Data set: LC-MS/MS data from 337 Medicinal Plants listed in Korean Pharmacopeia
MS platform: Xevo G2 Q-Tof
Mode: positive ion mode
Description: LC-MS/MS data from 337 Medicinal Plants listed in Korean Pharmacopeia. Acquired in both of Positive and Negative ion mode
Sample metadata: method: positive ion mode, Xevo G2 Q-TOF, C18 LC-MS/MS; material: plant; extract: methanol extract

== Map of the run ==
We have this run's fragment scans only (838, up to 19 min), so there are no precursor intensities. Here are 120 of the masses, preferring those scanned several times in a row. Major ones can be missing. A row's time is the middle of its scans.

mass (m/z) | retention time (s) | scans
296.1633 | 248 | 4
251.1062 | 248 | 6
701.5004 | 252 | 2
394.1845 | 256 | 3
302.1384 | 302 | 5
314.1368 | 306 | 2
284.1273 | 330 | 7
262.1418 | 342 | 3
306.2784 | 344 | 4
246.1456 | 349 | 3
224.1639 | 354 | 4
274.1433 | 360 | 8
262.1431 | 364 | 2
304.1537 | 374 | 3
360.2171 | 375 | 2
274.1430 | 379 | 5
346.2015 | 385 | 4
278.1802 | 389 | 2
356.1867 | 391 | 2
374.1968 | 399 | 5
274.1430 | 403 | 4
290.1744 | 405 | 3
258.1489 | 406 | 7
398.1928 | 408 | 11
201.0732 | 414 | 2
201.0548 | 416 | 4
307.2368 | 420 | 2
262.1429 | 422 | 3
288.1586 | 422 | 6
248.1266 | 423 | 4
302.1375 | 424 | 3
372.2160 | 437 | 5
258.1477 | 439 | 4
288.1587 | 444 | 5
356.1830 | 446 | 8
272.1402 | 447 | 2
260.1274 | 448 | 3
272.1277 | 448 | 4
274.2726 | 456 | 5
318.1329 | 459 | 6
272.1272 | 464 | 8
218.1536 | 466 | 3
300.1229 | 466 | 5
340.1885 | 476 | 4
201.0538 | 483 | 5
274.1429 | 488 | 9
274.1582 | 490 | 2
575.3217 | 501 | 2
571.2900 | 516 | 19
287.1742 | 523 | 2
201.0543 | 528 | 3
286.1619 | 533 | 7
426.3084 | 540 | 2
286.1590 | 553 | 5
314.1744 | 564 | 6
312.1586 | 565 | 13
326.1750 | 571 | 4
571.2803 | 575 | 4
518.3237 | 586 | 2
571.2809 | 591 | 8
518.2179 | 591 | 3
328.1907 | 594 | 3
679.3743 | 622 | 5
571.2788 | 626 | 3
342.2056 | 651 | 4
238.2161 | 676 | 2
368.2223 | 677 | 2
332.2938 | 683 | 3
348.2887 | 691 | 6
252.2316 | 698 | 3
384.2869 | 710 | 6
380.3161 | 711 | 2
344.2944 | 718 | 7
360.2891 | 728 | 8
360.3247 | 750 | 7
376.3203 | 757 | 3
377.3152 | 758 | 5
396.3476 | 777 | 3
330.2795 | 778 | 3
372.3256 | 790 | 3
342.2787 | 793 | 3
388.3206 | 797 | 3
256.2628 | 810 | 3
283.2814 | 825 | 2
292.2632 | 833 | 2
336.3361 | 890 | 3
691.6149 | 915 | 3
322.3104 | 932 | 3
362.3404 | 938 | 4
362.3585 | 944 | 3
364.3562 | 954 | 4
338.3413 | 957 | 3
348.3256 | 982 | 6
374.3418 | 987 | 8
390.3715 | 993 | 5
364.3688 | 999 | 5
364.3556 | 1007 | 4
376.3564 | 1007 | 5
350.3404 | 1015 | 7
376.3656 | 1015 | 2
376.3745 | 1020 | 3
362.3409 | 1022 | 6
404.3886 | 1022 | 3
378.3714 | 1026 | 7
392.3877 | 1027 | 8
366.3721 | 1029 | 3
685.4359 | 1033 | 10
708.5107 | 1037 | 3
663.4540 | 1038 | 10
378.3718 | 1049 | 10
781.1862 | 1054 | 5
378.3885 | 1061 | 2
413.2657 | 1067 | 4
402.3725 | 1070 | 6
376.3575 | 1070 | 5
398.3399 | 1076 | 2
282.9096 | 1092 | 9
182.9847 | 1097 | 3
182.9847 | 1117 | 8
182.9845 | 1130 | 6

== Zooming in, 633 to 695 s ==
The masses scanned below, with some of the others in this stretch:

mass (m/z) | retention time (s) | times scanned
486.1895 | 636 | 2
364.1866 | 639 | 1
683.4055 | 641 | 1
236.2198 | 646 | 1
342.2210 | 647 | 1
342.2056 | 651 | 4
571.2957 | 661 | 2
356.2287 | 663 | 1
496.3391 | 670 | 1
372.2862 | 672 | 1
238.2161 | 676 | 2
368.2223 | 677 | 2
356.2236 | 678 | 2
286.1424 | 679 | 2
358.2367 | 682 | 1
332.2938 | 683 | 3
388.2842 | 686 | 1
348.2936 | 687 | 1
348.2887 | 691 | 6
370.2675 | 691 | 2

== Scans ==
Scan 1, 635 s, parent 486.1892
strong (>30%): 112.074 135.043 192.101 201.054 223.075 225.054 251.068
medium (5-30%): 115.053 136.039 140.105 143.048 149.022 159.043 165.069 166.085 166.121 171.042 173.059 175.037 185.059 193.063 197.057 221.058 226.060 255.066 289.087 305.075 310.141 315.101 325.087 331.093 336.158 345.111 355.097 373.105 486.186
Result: C29H28NO6+; most likely C29H27NO6 as [M+H]+. No structure assigned.
Assigned peaks: m/z 112.074 C6H10NO+; m/z 115.053 C9H7+; m/z 135.043 C8H7O2+; m/z 136.039 C7H6NO2+; m/z 143.048 C10H7O+; m/z 149.022 C8H5O3+; m/z 159.043 C10H7O2+; m/z 165.069 C13H9+; m/z 166.085 C9H12NO2+; m/z 166.121 C10H16NO+; m/z 171.042 C11H7O2+; m/z 173.059 C11H9O2+; m/z 175.037 C10H7O3+; m/z 185.059 C12H9O2+; m/z 192.101 C11H14NO2+; m/z 193.063 C14H9O+; m/z 197.057 C13H9O2+; m/z 201.054 C12H9O3+; m/z 221.058 C15H9O2+; m/z 223.075 C15H11O2+; m/z 225.054 C14H9O3+; m/z 251.068 C16H11O3+; m/z 310.141 C19H20NO3+ (loss of C10H8O3); m/z 315.101 C21H15O3+ (loss of C8H13NO3); m/z 331.093 C21H15O4+ (loss of C8H13NO2); m/z 336.158 C21H22NO3+ (loss of C8H6O3); m/z 345.111 C22H17O4+ (loss of C7H11NO2); m/z 373.105 C23H17O5+ (loss of C6H11NO); m/z 486.186 precursor

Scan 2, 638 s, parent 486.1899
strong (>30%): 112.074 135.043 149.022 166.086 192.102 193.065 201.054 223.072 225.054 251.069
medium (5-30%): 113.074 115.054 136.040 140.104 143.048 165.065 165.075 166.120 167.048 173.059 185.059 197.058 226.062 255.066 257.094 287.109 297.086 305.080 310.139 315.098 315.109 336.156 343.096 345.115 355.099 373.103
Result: C29H28NO6+; most likely C29H27NO6 as [M+H]+. No structure assigned.
Assigned peaks: m/z 112.074 C6H10NO+; m/z 115.054 C9H7+; m/z 135.043 C8H7O2+; m/z 136.040 C7H6NO2+; m/z 143.048 C10H7O+; m/z 149.022 C8H5O3+; m/z 165.075 C6H13O5+; m/z 166.086 C9H12NO2+; m/z 167.048 C12H7O+; m/z 173.059 C11H9O2+; m/z 185.059 C12H9O2+; m/z 192.102 C11H14NO2+; m/z 193.065 C14H9O+; m/z 197.058 C13H9O2+; m/z 201.054 C12H9O3+; m/z 225.054 C14H9O3+; m/z 251.069 C16H11O3+; m/z 257.094 C19H13O+; m/z 305.080 C19H13O4+ (loss of C10H15NO2); m/z 315.098 C21H15O3+ (loss of C8H13NO3); m/z 336.156 C21H22NO3+ (loss of C8H6O3); m/z 343.096 C22H15O4+ (loss of C7H13NO2); m/z 373.103 C23H17O5+ (loss of C6H11NO)

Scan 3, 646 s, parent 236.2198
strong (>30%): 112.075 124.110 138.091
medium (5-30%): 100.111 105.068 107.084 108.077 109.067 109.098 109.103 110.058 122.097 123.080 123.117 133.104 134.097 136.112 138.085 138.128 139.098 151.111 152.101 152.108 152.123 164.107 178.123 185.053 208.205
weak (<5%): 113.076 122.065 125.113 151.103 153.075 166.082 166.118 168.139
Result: No annotation.

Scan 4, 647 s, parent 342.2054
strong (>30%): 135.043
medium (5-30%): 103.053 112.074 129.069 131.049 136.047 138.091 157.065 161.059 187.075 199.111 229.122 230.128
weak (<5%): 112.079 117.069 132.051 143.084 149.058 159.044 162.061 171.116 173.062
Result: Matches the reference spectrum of Pipernonaline. Formula C21H27NO3, ion [M+H]+, structure O=C(C=CCCCCC=Cc1ccc2c(c1)OCO2)N1CCCCC1.
Assigned peaks: m/z 103.053 C8H7+; m/z 112.074 C6H10NO+ (*C(=O)N1CCCCC1); m/z 117.069 C9H9+; m/z 129.069 C10H9+; m/z 131.049 C9H7O+; m/z 135.043 C8H7O2+; m/z 138.091 C8H12NO+ (*C=CC(=O)N1CCCCC1); m/z 149.058 C9H9O2+ (*C=Cc1ccc2c(c1)OCO2); m/z 157.065 C11H9O+ (loss of C10H19NO2); m/z 159.044 C10H7O2+ (loss of C11H21NO); m/z 161.059 C10H9O2+ (*CC=Cc1ccc2c(c1)OCO2); m/z 171.116 C13H15+ (loss of C8H13NO3); m/z 187.075 C12H11O2+ (loss of C9H17NO); m/z 199.111 C14H15O+ (loss of C7H13NO2); m/z 229.122 C15H17O2+ (*C=CCCCCC=Cc1ccc2c(c1)OCO2)

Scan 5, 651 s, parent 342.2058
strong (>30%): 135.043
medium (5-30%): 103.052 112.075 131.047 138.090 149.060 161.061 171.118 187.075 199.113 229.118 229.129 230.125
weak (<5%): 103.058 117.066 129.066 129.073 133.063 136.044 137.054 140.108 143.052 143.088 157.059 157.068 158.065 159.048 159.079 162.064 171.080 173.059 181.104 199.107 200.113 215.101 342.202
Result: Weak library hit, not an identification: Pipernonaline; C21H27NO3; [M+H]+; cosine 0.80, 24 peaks.

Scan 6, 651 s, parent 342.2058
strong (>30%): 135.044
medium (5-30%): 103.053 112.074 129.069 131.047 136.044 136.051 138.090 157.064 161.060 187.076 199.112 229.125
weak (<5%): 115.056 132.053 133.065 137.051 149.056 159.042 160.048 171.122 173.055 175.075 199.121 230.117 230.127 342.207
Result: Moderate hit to Pipernonaline, O=C(C=CCCCCC=Cc1ccc2c(c1)OCO2)N1CCCCC1; C21H27NO3 as [M+H]+. The formula is firmer than the structure. Compound class: Organoheterocyclic compounds > Benzodioxoles.
Assigned peaks: m/z 103.053 C8H7+; m/z 112.074 C6H10NO+; m/z 129.069 C10H9+; m/z 131.047 C9H7O+; m/z 133.065 C9H9O+; m/z 135.044 C8H7O2+; m/z 138.090 C8H12NO+; m/z 157.064 C11H9O+ (loss of C10H19NO2); m/z 159.042 C10H7O2+ (loss of C11H21NO); m/z 161.060 C10H9O2+ (loss of C11H19NO); m/z 175.075 C11H11O2+ (loss of C10H17NO); m/z 199.112 C14H15O+ (loss of C7H13NO2); m/z 342.207 precursor

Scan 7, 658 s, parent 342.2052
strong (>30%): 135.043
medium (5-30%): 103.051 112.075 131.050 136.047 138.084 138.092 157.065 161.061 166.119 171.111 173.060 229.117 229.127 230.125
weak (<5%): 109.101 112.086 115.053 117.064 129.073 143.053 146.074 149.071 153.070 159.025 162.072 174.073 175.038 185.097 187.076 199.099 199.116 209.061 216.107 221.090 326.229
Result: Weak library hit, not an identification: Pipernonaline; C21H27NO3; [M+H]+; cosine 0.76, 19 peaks.

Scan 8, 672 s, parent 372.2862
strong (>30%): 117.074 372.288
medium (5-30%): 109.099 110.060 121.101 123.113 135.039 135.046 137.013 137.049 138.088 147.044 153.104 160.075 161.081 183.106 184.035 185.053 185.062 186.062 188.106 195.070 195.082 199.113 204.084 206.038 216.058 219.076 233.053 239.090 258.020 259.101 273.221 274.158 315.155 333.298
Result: By mass alone: 121.101 C9H13+, 110.060 C6H8NO+.

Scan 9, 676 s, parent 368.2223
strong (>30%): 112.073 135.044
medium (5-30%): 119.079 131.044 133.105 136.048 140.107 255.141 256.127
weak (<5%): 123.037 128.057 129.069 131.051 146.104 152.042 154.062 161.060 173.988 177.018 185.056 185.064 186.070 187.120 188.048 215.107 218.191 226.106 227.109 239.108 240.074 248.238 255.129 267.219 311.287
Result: Best ion formula, uncertain: C23H30NO3+.
Assigned peaks: m/z 135.044 C8H7O2+; m/z 140.107 C8H14NO+

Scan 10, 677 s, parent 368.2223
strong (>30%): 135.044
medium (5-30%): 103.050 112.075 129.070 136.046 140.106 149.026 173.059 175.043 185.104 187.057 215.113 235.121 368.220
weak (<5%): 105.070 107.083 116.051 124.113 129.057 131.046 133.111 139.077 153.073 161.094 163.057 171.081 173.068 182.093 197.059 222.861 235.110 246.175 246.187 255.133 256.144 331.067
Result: Best ion formula, uncertain: C23H30NO3+.
Assigned peaks: m/z 112.075 C6H10NO+; m/z 129.070 C10H9+; m/z 135.044 C8H7O2+; m/z 140.106 C8H14NO+; m/z 161.094 C11H13O+; m/z 173.059 C11H9O2+ (loss of C12H21NO); m/z 368.220 precursor

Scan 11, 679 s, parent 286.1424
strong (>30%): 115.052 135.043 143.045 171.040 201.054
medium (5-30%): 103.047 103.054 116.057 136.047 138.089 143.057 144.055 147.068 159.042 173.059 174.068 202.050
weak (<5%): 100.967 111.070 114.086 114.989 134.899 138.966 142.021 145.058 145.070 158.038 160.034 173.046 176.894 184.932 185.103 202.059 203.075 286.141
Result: Likely Piperine, O=C(C=CC=Cc1ccc2c(c1)OCO2)N1CCCCC1 (C17H19NO3, [M+H]+). Some main peaks are unassigned, so the spectrum may be mixed.

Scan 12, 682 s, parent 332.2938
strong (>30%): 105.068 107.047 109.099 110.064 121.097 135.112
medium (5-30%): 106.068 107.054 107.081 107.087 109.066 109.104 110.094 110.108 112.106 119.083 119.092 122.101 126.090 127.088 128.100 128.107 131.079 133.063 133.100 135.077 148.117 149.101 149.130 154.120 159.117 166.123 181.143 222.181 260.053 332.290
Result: Best ion formula, uncertain: C22H38NO+. Some main peaks are unassigned, so the spectrum may be mixed.

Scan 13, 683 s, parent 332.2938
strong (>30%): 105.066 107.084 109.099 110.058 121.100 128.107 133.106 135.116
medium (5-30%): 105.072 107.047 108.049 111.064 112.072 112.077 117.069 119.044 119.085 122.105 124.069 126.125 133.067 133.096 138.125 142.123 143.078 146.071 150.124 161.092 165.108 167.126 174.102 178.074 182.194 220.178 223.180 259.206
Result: Best ion formula, uncertain: C22H38NO+.
Assigned peaks: m/z 107.084 C8H11+; m/z 109.099 C8H13+; m/z 110.058 C6H8NO+; m/z 117.069 C9H9+; m/z 119.085 C9H11+; m/z 121.100 C9H13+; m/z 128.107 C7H14NO+; m/z 135.116 C10H15+ (loss of C12H23NO)

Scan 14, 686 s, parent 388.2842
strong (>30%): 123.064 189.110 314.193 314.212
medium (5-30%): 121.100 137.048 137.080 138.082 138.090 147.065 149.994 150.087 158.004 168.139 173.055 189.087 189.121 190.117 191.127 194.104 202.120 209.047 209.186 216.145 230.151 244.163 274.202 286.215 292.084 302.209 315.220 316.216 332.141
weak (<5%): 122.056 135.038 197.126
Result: Best ion formula, uncertain: C24H38NO3+. Some main peaks are unassigned, so the spectrum may be mixed.

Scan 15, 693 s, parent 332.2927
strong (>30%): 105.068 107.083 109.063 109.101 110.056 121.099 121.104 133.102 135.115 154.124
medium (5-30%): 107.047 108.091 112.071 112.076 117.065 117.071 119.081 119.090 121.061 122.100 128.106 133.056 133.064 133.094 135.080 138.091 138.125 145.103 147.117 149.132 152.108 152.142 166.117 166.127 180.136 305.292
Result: Best ion formula, uncertain: C22H38NO+. This scan alone may not settle the call. Some main peaks are unassigned, so the spectrum may be mixed.

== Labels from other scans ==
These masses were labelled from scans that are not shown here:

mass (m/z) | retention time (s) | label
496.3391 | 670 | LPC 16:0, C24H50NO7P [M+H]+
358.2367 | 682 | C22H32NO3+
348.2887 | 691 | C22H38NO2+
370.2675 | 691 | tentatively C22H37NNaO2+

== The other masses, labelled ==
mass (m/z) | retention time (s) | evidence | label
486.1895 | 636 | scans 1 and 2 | probably C29H27NO6 [M+H]+
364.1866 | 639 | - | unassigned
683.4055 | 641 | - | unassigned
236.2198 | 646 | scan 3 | unassigned
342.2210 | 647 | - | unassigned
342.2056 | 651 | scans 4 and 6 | putatively Pipernonaline, C21H27NO3 [M+H]+
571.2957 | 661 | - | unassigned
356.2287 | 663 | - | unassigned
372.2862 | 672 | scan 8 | unassigned
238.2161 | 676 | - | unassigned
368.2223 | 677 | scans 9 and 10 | tentatively C23H30NO3+
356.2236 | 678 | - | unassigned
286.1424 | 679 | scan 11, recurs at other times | likely Piperine, C17H19NO3 [M+H]+ (the spectrum may be mixed) (perhaps background, or a peak's tail)
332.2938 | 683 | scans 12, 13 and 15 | tentatively C22H38NO+ (the spectrum may be mixed)
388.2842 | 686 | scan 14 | tentatively C24H38NO3+ (the spectrum may be mixed)
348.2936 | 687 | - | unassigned